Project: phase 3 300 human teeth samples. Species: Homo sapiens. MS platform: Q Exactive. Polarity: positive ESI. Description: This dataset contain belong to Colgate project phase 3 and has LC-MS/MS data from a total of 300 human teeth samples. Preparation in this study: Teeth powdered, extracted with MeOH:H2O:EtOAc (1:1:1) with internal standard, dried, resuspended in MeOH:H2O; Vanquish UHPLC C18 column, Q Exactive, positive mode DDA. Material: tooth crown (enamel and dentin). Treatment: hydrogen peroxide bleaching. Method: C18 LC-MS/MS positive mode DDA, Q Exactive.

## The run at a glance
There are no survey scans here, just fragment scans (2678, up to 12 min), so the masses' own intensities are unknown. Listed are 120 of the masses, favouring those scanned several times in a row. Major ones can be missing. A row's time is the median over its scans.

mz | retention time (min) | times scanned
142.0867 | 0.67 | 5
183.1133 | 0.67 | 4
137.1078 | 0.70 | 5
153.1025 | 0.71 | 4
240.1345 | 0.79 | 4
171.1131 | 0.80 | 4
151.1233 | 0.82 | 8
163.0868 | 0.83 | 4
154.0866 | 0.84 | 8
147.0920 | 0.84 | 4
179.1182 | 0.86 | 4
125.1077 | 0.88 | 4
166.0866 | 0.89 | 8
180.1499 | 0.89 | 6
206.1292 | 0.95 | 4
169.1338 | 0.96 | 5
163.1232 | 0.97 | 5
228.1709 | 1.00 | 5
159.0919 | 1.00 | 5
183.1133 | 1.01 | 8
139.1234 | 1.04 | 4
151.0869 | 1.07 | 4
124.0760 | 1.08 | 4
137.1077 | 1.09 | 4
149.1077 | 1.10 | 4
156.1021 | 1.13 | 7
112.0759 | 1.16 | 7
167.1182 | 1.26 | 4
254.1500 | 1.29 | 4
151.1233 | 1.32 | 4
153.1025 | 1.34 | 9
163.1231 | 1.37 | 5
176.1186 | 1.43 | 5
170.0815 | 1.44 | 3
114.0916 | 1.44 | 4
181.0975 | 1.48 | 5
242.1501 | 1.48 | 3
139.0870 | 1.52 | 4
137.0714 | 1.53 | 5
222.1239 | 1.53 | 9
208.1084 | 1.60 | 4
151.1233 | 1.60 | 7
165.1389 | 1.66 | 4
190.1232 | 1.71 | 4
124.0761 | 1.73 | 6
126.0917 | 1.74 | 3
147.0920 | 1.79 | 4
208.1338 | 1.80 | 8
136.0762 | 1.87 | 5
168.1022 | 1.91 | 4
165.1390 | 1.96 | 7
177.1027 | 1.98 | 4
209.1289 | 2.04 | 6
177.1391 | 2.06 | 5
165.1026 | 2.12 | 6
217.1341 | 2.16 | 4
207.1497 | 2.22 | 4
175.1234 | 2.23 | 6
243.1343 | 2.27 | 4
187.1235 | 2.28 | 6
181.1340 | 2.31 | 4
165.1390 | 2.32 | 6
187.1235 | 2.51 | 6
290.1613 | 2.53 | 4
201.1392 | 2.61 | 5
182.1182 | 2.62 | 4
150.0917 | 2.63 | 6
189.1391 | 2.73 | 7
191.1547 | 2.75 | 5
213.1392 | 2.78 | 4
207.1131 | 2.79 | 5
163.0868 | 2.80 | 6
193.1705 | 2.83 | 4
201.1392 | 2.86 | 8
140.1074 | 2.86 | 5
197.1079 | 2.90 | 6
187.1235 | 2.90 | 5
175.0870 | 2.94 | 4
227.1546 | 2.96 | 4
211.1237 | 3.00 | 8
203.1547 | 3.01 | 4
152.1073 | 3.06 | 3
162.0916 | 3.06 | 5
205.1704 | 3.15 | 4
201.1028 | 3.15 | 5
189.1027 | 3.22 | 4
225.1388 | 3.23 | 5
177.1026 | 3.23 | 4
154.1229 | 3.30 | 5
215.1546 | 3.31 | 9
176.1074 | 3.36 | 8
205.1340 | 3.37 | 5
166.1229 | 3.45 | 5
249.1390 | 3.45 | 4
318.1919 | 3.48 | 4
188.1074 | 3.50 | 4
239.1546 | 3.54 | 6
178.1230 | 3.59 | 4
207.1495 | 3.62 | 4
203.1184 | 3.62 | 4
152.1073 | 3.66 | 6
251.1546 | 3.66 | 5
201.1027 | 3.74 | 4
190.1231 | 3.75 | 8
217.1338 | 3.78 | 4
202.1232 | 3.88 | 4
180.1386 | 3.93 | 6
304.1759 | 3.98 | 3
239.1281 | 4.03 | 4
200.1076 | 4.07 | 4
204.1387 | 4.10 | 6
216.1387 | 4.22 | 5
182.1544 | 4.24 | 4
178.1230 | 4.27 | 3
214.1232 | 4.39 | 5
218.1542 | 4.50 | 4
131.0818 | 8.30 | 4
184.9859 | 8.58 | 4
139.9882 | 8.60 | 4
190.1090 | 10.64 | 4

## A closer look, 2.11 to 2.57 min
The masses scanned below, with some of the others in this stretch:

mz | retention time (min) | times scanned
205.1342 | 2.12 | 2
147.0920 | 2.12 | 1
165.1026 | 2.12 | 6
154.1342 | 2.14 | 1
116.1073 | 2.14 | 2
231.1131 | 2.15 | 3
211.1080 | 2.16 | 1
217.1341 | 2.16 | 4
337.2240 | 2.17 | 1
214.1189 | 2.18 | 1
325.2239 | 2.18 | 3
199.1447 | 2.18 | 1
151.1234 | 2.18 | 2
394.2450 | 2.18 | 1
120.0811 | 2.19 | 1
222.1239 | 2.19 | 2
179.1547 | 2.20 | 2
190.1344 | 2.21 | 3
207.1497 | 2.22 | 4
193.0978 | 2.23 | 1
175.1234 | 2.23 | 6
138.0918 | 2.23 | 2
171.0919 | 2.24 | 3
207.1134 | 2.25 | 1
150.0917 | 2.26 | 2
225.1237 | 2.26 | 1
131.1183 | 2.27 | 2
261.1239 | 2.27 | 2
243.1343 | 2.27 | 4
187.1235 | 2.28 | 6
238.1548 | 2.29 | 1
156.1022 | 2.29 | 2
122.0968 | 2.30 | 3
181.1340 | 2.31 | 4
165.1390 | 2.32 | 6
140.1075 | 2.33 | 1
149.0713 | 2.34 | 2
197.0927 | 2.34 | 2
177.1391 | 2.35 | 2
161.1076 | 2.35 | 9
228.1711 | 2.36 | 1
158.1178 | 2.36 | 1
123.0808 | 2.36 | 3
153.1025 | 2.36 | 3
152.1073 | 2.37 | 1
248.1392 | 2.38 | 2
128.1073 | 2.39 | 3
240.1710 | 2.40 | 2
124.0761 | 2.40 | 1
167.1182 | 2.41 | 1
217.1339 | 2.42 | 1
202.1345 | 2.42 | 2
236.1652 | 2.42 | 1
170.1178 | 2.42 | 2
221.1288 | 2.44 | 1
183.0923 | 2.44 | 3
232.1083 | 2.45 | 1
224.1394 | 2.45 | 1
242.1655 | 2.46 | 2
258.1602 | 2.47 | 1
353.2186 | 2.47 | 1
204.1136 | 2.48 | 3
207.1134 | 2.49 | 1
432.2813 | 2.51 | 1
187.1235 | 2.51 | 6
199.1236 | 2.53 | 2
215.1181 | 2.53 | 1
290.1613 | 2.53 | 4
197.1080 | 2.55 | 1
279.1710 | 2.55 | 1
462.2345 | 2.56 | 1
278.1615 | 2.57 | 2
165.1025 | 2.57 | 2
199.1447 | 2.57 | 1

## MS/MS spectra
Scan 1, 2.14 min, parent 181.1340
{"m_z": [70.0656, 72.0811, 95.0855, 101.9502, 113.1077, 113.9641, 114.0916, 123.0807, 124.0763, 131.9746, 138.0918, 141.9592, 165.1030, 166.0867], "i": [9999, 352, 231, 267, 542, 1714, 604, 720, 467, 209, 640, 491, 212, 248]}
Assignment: Best ion formula, uncertain: C10H17N2O+.
Fragment ions:
70.0656 C4H8N+
113.1077 C6H13N2+ (loss of C4H4O)
114.0916 C6H12NO+ (loss of C4H5N)
123.0807 C8H11O+ (loss of C2H6N2)
124.0763 C7H10NO+ (loss of C3H7N)
138.0918 C8H12NO+ (loss of C2H5N)

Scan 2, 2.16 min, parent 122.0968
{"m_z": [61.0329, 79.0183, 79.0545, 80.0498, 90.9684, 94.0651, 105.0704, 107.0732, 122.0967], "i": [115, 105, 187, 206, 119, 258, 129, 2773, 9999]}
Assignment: Ion formula C8H12N+; adduct and structure open.
Fragment ions:
79.0545 C6H7+ (loss of C2H5N)
80.0498 C5H6N+ (loss of C3H6)
94.0651 C6H8N+ (loss of C2H4)
105.0704 C8H9+ (loss of NH3)
107.0732 C7H9N+•
122.0967 C8H12N+ (precursor)

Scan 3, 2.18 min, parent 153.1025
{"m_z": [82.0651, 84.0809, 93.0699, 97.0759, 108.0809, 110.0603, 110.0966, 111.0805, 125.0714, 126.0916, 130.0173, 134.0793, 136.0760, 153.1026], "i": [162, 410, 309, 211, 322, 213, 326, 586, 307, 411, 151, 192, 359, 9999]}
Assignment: Ion formula C8H13N2O+; adduct and structure open.
Fragment ions:
82.0651 C5H8N+ (loss of C3H5NO)
84.0809 C5H10N+ (loss of C3H3NO)
93.0699 C7H9+ (loss of CH4N2O)
97.0759 C5H9N2+ (loss of C3H4O)
108.0809 C7H10N+ (loss of CH3NO)
110.0603 C6H8NO+ (loss of C2H5N)
110.0966 C7H12N+ (loss of HNCO)
111.0805 C7H11O+ (loss of CH2N2)
125.0714 C6H9N2O+ (loss of C2H4)
126.0916 C7H12NO+ (loss of HCN)
136.0760 C8H10NO+ (loss of NH3)
153.1026 C8H13N2O+ (precursor)

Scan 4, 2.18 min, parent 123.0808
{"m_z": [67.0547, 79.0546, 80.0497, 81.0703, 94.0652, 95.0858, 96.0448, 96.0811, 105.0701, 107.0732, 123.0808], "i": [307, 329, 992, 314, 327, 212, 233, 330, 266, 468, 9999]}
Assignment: Likely formula C8H10O ([M+H]+, ion C8H11O+).

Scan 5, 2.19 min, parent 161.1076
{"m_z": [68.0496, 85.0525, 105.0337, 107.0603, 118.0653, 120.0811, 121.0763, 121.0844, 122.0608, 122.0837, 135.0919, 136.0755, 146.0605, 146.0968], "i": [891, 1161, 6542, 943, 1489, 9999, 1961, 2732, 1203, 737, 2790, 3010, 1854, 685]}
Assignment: Best ion formula, uncertain: C10H13N2+. Much of the strong signal is not assigned to this ion.

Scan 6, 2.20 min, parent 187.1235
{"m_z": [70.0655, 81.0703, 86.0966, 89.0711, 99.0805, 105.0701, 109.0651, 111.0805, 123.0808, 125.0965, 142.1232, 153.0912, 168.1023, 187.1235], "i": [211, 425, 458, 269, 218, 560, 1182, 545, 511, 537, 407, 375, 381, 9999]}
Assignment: Best ion formula, uncertain: C12H15N2+. Another ion of the same compound would help confirm this.

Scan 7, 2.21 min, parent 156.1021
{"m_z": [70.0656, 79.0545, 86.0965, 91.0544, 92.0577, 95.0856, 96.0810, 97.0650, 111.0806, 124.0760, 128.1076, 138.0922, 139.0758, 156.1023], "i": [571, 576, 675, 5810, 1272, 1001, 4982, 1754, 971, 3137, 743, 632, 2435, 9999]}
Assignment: Ion formula C8H14NO2+; adduct and structure open.
Fragment ions:
70.0656 C4H8N+ (loss of C4H6O2)
79.0545 C6H7+ (loss of C2H7NO2)
86.0965 C5H12N+ (loss of C3H2O2)
91.0544 C7H7+
95.0856 C7H11+ (loss of CH3NO2)
96.0810 C6H10N+ (loss of C2H4O2)
97.0650 C6H9O+ (loss of C2H5NO)
111.0806 C7H11O+ (loss of CH3NO)
124.0760 C7H10NO+ (loss of CH4O)
128.1076 C7H14NO+ (loss of CO)
138.0922 C8H12NO+ (loss of H2O)
139.0758 C8H11O2+ (loss of NH3)
156.1023 C8H14NO2+ (precursor)

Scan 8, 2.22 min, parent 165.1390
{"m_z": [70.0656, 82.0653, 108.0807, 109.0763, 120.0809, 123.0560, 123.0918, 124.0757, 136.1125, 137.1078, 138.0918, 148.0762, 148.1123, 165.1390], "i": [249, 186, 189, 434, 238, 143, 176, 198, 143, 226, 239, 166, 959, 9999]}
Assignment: Best ion formula, uncertain: C10H17N2+.
Fragment ions:
70.0656 C4H8N+ (loss of C6H9N)
82.0653 C5H8N+ (loss of C5H9N)
108.0807 C7H10N+ (loss of C3H7N)
109.0763 C6H9N2+ (loss of C4H8)
120.0809 C8H10N+ (loss of C2H7N)
123.0918 C7H11N2+ (loss of C3H6)
136.1125 C9H14N+ (loss of CH3N)
137.1078 C8H13N2+ (loss of C2H4)
148.1123 C10H14N+ (loss of NH3)
165.1390 C10H17N2+ (precursor)

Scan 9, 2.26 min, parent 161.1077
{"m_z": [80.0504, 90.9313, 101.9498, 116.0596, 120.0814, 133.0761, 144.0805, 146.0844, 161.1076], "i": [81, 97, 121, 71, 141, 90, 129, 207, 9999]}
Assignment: Ion formula C10H13N2+; adduct and structure open.
Fragment ions:
80.0504 C5H6N+ (loss of C5H7N)
120.0814 C8H10N+ (loss of C2H3N)
133.0761 C8H9N2+ (loss of C2H4)
144.0805 C10H10N+ (loss of NH3)
146.0844 C9H10N2+•
161.1076 C10H13N2+ (precursor)

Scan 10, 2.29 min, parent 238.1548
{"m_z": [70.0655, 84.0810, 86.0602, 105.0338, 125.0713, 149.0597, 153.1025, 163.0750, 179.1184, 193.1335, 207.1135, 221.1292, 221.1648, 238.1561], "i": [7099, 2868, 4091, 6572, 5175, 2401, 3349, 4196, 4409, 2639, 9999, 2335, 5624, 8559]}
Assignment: Precursor loses NH3 to 221.1292, CH5N to 207.1135, CH3NO to 193.1335. Formula candidates: C12H20N3O2+ 0.78. If C12H20N3O2+: assigned product ions: 221.1292 C12H17N2O2+, 207.1135 C11H15N2O2+, 193.1335 C11H17N2O+, 179.1184 C10H15N2O+, 163.0750 C10H11O2+, 153.1025 C8H13N2O+, 149.0597 C9H9O2+, 125.0713 C6H9N2O+, 105.0338 C7H5O+, 86.0602 C4H8NO+, 84.0810 C5H10N+, 70.0655 C4H8N+.

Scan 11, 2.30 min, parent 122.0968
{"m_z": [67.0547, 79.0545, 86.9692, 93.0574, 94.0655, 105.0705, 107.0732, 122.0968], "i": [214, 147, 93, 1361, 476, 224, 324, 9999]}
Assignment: Ion formula C8H12N+; adduct and structure open.
Fragment ions:
67.0547 C5H7+ (loss of C3H5N)
79.0545 C6H7+ (loss of C2H5N)
93.0574 C6H7N+•
94.0655 C6H8N+ (loss of C2H4)
105.0705 C8H9+ (loss of NH3)
107.0732 C7H9N+•
122.0968 C8H12N+ (precursor)

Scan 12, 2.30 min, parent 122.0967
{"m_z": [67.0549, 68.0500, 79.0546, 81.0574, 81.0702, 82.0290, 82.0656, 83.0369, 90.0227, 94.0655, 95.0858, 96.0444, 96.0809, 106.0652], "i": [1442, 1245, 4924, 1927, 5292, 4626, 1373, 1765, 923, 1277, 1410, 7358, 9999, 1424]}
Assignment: Ion formula C8H12N+; adduct and structure open.
Fragment ions:
67.0549 C5H7+ (loss of C3H5N)
68.0500 C4H6N+ (loss of C4H6)
79.0546 C6H7+ (loss of C2H5N)
81.0702 C6H9+ (loss of C2H3N)
82.0656 C5H8N+ (loss of C3H4)
94.0655 C6H8N+ (loss of C2H4)
95.0858 C7H11+ (loss of HCN)
96.0809 C6H10N+ (loss of C2H2)
106.0652 C7H8N+ (loss of CH4)

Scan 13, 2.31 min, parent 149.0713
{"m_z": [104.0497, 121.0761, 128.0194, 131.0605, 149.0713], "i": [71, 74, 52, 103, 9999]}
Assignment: Likely formula C8H8N2O ([M+H]+, ion C8H9N2O+).
Fragment ions:
104.0497 C7H6N+ (loss of CH3NO)
121.0761 C7H9N2+ (loss of CO)
131.0605 C8H7N2+ (loss of H2O)
149.0713 C8H9N2O+ (precursor)
Chance of each structure for C8H8N2O [M+H]+:
4,6-dimethyl-2-oxo-1H-pyridine-3-carbonitrile, Cc1cc(C)c(C#N)c(=O)[nH]1: 0.10
2-amino-1H-indol-3-ol, Nc1[nH]c2ccccc2c1O: 0.06
1,4-dihydroquinoxalin-5-ol, Oc1cccc2c1NC=CN2: 0.03
other: 0.81

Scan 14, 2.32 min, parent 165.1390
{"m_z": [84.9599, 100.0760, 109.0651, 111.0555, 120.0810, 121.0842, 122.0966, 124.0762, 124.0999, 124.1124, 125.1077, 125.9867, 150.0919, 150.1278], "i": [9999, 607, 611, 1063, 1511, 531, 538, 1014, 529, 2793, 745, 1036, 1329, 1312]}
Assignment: Best ion formula, uncertain: C10H17N2+. This scan alone may not settle the call. Much of the strong signal is not assigned to this ion.

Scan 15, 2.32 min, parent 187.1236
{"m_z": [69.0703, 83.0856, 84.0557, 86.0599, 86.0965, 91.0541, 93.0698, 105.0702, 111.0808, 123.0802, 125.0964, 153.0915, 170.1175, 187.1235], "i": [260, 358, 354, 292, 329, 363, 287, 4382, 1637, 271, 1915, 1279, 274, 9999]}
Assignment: Best ion formula, uncertain: C12H15N2+.

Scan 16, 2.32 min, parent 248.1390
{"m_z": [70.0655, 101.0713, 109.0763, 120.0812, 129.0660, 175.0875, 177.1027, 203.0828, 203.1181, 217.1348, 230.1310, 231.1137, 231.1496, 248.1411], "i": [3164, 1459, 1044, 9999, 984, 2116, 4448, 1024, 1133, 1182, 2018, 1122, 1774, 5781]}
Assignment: Best ion formula, uncertain: C13H18N3O2+. Another ion of the same compound would help confirm this.
Fragment ions:
70.0655 C4H8N+
101.0713 C4H9N2O+
109.0763 C6H9N2+
120.0812 C8H10N+
129.0660 C5H9N2O2+
175.0875 C10H11N2O+ (loss of C3H7NO)
177.1027 C10H13N2O+ (loss of C3H5NO)
203.0828 C11H11N2O2+ (loss of C2H7N)
203.1181 C12H15N2O+ (loss of CH3NO)
231.1137 C13H15N2O2+ (loss of NH3)
248.1411 C13H18N3O2+ (precursor)

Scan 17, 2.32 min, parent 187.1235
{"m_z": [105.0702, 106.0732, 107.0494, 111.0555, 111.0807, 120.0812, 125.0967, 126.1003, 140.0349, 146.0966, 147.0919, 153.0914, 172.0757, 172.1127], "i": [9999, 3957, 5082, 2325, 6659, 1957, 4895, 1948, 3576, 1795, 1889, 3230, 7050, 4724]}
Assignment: Best ion formula, uncertain: C12H15N2+. This spectrum alone may not be enough to confirm it. Much of the strong signal is not assigned to this ion.

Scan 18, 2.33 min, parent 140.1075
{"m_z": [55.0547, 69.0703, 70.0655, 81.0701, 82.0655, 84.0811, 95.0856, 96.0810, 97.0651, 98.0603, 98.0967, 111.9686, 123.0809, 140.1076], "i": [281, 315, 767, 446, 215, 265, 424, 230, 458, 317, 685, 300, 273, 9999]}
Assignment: Ion formula C8H14NO+; adduct and structure open.
Fragment ions:
55.0547 C4H7+ (loss of C4H7NO)
69.0703 C5H9+ (loss of C3H5NO)
70.0655 C4H8N+ (loss of C4H6O)
81.0701 C6H9+ (loss of C2H5NO)
82.0655 C5H8N+ (loss of C3H6O)
84.0811 C5H10N+ (loss of C3H4O)
95.0856 C7H11+ (loss of CH3NO)
96.0810 C6H10N+ (loss of C2H4O)
97.0651 C6H9O+ (loss of C2H5N)
98.0603 C5H8NO+ (loss of C3H6)
98.0967 C6H12N+ (loss of C2H2O)
123.0809 C8H11O+ (loss of NH3)
140.1076 C8H14NO+ (precursor)

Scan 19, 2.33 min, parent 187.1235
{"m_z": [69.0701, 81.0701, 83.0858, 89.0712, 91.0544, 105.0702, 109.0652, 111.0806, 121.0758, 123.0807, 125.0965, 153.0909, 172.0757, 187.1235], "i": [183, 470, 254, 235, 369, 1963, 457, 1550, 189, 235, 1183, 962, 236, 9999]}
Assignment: Best ion formula, uncertain: C12H15N2+.

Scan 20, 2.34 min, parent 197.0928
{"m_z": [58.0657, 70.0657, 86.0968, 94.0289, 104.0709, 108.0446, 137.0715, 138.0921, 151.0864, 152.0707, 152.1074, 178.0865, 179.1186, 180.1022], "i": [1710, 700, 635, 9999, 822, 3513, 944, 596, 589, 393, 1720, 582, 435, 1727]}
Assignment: Likely formula C9H12N2O3 ([M+H]+, ion C9H13N2O3+). Class: Carboxylic acids and derivatives.
Fragment ions:
58.0657 C3H8N+
70.0657 C4H8N+
94.0289 C5H4NO+
104.0709 C4H10NO2+ (loss of C5H3NO)
108.0446 C6H6NO+ (loss of C3H7NO2)
137.0715 C7H9N2O+ (loss of C2H4O2)
138.0921 C8H12NO+ (loss of CHNO2)
151.0864 C8H11N2O+ (loss of CH2O2)

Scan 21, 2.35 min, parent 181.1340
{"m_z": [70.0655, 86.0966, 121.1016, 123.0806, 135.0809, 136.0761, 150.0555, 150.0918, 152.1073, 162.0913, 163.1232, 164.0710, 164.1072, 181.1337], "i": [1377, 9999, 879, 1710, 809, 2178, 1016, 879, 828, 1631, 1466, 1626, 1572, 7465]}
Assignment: Ion formula C10H17N2O+; adduct and structure open.
Fragment ions:
70.0655 C4H8N+
86.0966 C5H12N+ (loss of C5H5NO)
121.1016 C9H13+ (loss of CH4N2O)
123.0806 C8H11O+ (loss of C2H6N2)
135.0809 C9H11O+ (loss of CH6N2)
136.0761 C8H10NO+ (loss of C2H7N)
150.0918 C9H12NO+ (loss of CH5N)
152.1073 C9H14NO+ (loss of CH3N)
163.1232 C10H15N2+ (loss of H2O)
164.1072 C10H14NO+ (loss of NH3)
181.1337 C10H17N2O+ (precursor)

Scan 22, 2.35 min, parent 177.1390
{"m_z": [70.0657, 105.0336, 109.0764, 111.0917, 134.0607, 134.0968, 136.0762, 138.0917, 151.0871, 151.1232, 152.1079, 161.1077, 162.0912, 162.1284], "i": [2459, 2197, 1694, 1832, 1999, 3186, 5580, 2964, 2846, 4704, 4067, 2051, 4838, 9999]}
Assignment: Best ion formula, uncertain: C11H17N2+.

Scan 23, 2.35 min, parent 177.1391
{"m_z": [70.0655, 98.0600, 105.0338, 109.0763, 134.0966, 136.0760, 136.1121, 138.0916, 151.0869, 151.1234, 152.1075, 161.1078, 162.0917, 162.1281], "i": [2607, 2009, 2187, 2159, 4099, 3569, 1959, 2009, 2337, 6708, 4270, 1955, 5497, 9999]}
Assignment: Best ion formula, uncertain: C11H17N2+.

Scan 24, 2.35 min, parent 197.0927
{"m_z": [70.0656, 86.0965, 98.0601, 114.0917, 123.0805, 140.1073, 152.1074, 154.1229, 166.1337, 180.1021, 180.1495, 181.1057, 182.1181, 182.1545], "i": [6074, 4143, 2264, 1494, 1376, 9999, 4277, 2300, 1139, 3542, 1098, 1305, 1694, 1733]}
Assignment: Best ion formula, uncertain: C9H13N2O3+. This scan alone may not settle the call. Much of the strong signal is not assigned to this ion.

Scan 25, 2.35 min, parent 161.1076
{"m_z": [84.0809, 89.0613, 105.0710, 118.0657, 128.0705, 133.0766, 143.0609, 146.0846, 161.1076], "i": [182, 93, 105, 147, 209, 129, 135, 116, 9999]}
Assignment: Likely formula C10H12N2 ([M+H]+, ion C10H13N2+).
Fragment ions:
84.0809 C5H10N+ (loss of C5H3N)
105.0710 C8H9+ (loss of C2H4N2)
118.0657 C8H8N+ (loss of C2H5N)
133.0766 C8H9N2+ (loss of C2H4)
146.0846 C9H10N2+•
161.1076 C10H13N2+ (precursor)

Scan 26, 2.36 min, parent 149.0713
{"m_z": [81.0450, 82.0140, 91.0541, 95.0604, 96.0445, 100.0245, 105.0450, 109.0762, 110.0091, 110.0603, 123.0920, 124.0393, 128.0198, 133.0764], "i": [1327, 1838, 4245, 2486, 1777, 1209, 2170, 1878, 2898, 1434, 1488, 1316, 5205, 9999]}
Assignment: Best ion formula, uncertain: C8H9N2O+.

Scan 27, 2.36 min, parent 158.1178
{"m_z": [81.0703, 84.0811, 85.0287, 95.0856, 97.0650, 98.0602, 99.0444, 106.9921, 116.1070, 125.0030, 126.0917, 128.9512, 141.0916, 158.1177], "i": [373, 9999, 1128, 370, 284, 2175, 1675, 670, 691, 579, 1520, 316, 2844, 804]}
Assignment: Ion formula C8H16NO2+; adduct and structure open.
Fragment ions:
84.0811 C5H10N+ (loss of C3H6O2)
85.0287 C4H5O2+ (loss of C4H11N)
98.0602 C5H8NO+ (loss of C3H8O)
99.0444 C5H7O2+ (loss of C3H9N)
116.1070 C6H14NO+ (loss of C2H2O)
126.0917 C7H12NO+ (loss of CH4O)
141.0916 C8H13O2+ (loss of NH3)
158.1177 C8H16NO2+ (precursor)

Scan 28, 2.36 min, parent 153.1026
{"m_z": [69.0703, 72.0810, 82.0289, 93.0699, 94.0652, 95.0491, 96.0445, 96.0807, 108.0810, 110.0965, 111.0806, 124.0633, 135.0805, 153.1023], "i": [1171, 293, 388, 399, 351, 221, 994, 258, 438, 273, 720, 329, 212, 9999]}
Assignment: Best ion formula, uncertain: C8H13N2O+.
Fragment ions:
69.0703 C5H9+ (loss of C3H4N2O)
72.0810 C4H10N+ (loss of C4H3NO)
82.0289 C4H4NO+ (loss of C4H9N)
93.0699 C7H9+ (loss of CH4N2O)
94.0652 C6H8N+ (loss of C2H5NO)
95.0491 C6H7O+ (loss of C2H6N2)
96.0445 C5H6NO+ (loss of C3H7N)
96.0807 C6H10N+ (loss of C2H3NO)
108.0810 C7H10N+ (loss of CH3NO)
110.0965 C7H12N+ (loss of HNCO)
111.0806 C7H11O+ (loss of CH2N2)
124.0633 C6H8N2O+•
153.1023 C8H13N2O+ (precursor)

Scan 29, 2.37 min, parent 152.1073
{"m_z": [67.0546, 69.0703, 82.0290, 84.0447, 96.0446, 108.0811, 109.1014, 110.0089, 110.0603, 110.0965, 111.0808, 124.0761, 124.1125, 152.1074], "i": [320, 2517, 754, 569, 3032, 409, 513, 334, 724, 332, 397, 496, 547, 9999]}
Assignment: Best ion formula, uncertain: C9H14NO+.
Fragment ions:
67.0546 C5H7+ (loss of C4H7NO)
69.0703 C5H9+ (loss of C4H5NO)
82.0290 C4H4NO+ (loss of C5H10)
84.0447 C4H6NO+ (loss of C5H8)
96.0446 C5H6NO+ (loss of C4H8)
108.0811 C7H10N+ (loss of C2H4O)
109.1014 C8H13+ (loss of HNCO)
110.0603 C6H8NO+ (loss of C3H6)
110.0965 C7H12N+ (loss of C2H2O)
111.0808 C7H11O+ (loss of C2H3N)
124.0761 C7H10NO+ (loss of C2H4)
124.1125 C8H14N+ (loss of CO)
152.1074 C9H14NO+ (precursor)

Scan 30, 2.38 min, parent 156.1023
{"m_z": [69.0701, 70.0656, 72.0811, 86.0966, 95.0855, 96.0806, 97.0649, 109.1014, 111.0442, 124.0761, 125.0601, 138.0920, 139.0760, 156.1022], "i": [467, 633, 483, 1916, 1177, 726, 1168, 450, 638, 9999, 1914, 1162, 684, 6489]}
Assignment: Ion formula C8H14NO2+; adduct and structure open.
Fragment ions:
69.0701 C5H9+ (loss of C3H5NO2)
70.0656 C4H8N+ (loss of C4H6O2)
72.0811 C4H10N+ (loss of C4H4O2)
86.0966 C5H12N+ (loss of C3H2O2)
95.0855 C7H11+ (loss of CH3NO2)
96.0806 C6H10N+ (loss of C2H4O2)
97.0649 C6H9O+ (loss of C2H5NO)
111.0442 C6H7O2+ (loss of C2H7N)
124.0761 C7H10NO+ (loss of CH4O)
125.0601 C7H9O2+ (loss of CH5N)
138.0920 C8H12NO+ (loss of H2O)
139.0760 C8H11O2+ (loss of NH3)
156.1022 C8H14NO2+ (precursor)

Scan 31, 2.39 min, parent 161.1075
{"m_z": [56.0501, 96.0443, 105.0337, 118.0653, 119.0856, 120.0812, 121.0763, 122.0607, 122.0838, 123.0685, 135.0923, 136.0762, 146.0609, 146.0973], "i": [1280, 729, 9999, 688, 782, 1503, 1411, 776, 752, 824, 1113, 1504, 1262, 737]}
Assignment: Best ion formula, uncertain: C10H13N2+. This scan alone may not settle the call. Much of the strong signal is not assigned to this ion.

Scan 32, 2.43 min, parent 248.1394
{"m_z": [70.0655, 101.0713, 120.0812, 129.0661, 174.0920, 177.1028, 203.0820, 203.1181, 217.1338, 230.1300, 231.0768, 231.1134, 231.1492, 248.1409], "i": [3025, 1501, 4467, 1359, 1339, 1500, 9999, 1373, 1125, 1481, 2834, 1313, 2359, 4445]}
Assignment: Best ion formula, uncertain: C13H18N3O2+.
Fragment ions:
70.0655 C4H8N+
101.0713 C4H9N2O+
120.0812 C8H10N+
129.0661 C5H9N2O2+
174.0920 C11H12NO+ (loss of C2H6N2O)
177.1028 C10H13N2O+ (loss of C3H5NO)
203.0820 C11H11N2O2+ (loss of C2H7N)
203.1181 C12H15N2O+ (loss of CH3NO)
230.1300 C13H16N3O+ (loss of H2O)
231.1134 C13H15N2O2+ (loss of NH3)
248.1409 C13H18N3O2+ (precursor)

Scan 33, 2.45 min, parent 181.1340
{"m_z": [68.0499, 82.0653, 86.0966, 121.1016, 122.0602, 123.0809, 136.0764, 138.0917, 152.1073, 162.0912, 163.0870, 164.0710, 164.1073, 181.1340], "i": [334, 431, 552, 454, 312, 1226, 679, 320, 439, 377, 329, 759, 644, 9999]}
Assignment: Ion formula C10H17N2O+; adduct and structure open.
Fragment ions:
68.0499 C4H6N+
82.0653 C5H8N+ (loss of C5H9NO)
86.0966 C5H12N+ (loss of C5H5NO)
121.1016 C9H13+ (loss of CH4N2O)
122.0602 C7H8NO+ (loss of C3H9N)
123.0809 C8H11O+ (loss of C2H6N2)
136.0764 C8H10NO+ (loss of C2H7N)
138.0917 C8H12NO+ (loss of C2H5N)
152.1073 C9H14NO+ (loss of CH3N)
164.1073 C10H14NO+ (loss of NH3)
181.1340 C10H17N2O+ (precursor)

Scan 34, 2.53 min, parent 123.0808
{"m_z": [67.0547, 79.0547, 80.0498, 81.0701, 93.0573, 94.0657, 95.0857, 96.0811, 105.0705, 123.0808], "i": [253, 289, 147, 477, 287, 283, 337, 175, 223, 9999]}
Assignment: Likely formula C8H10O ([M+H]+, ion C8H11O+).
Fragment ions:
67.0547 C5H7+ (loss of C3H4O)
79.0547 C6H7+ (loss of C2H4O)
81.0701 C6H9+ (loss of C2H2O)
95.0857 C7H11+ (loss of CO)
105.0705 C8H9+ (loss of H2O)
123.0808 C8H11O+ (precursor)

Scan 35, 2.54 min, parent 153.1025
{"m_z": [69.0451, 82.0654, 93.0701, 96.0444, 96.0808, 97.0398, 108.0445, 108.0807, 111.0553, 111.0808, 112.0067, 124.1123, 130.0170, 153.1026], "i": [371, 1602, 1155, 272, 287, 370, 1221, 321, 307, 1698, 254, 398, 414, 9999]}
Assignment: Ion formula C8H13N2O+; adduct and structure open.
Fragment ions:
69.0451 C3H5N2+ (loss of C5H8O)
82.0654 C5H8N+ (loss of C3H5NO)
93.0701 C7H9+ (loss of CH4N2O)
96.0444 C5H6NO+ (loss of C3H7N)
96.0808 C6H10N+ (loss of C2H3NO)
97.0398 C4H5N2O+ (loss of C4H8)
108.0445 C6H6NO+ (loss of C2H7N)
108.0807 C7H10N+ (loss of CH3NO)
111.0553 C5H7N2O+ (loss of C3H6)
111.0808 C7H11O+ (loss of CH2N2)
153.1026 C8H13N2O+ (precursor)

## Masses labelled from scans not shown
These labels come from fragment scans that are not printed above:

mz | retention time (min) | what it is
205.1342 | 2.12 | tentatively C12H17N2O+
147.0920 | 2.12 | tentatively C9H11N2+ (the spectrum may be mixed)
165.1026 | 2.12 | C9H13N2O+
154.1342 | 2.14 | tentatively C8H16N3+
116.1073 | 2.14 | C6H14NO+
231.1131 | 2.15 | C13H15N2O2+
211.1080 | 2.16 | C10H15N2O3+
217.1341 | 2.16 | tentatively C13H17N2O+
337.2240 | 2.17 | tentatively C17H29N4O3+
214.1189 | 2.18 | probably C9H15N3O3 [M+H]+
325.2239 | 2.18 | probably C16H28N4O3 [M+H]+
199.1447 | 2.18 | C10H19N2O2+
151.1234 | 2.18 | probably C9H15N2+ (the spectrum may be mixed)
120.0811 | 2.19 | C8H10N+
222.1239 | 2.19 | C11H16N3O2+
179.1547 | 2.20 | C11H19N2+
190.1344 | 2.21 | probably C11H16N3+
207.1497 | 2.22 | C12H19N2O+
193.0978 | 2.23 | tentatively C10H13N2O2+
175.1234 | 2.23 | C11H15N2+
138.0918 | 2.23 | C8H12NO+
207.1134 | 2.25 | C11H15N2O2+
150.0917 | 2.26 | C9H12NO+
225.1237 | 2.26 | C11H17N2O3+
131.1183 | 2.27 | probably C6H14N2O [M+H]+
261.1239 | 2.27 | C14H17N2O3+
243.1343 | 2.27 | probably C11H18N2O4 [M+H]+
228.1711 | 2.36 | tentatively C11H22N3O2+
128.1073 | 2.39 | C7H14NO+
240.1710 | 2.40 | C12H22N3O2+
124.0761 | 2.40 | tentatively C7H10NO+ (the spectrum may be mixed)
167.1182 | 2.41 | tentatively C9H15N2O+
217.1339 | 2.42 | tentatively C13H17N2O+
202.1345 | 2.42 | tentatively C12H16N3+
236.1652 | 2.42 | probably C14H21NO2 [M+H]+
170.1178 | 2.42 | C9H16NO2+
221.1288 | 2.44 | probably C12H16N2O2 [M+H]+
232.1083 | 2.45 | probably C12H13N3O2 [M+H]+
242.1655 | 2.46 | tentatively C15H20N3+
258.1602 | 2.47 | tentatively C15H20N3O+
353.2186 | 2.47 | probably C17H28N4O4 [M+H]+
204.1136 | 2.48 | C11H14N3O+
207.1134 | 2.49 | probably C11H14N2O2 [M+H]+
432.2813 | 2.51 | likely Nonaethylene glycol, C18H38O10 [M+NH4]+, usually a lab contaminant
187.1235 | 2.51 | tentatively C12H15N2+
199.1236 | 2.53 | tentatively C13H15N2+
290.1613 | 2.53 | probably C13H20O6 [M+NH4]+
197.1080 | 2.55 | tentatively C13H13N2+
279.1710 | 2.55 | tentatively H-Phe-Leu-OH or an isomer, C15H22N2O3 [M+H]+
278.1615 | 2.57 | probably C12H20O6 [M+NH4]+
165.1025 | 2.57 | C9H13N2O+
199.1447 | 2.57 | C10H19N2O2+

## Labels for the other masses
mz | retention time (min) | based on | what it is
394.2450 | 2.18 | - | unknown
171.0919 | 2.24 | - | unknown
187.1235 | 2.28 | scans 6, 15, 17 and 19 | tentatively C12H15N2+
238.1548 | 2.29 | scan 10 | unknown
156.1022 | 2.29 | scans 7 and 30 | C8H14NO2+
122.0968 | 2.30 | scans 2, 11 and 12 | C8H12N+
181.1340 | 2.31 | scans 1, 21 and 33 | tentatively C10H17N2O+
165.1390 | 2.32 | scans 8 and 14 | tentatively C10H17N2+
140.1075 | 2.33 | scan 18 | C8H14NO+
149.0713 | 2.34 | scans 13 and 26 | probably C8H8N2O [M+H]+
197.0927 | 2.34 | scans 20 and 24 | probably C9H12N2O3 [M+H]+
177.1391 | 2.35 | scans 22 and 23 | tentatively C11H17N2+
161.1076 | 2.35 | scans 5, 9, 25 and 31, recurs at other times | probably C10H12N2 [M+H]+ (perhaps background, or a peak's tail)
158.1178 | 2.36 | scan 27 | C8H16NO2+
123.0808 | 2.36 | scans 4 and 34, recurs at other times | probably C8H10O [M+H]+ (perhaps background, or a peak's tail)
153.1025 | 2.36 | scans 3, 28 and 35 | C8H13N2O+
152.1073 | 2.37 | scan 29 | tentatively C9H14NO+
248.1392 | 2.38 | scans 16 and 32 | tentatively C13H18N3O2+
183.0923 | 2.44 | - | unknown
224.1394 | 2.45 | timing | probably [M+NH4]+ of the molecule that gives 207.1134 (C11H14N2O2)
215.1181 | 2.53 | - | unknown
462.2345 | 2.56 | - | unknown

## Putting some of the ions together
- At 2.49 min, 2 masses probably come from one molecule, C11H14N2O2: 207.1134 [M+H]+ and 224.1394 [M+NH4]+.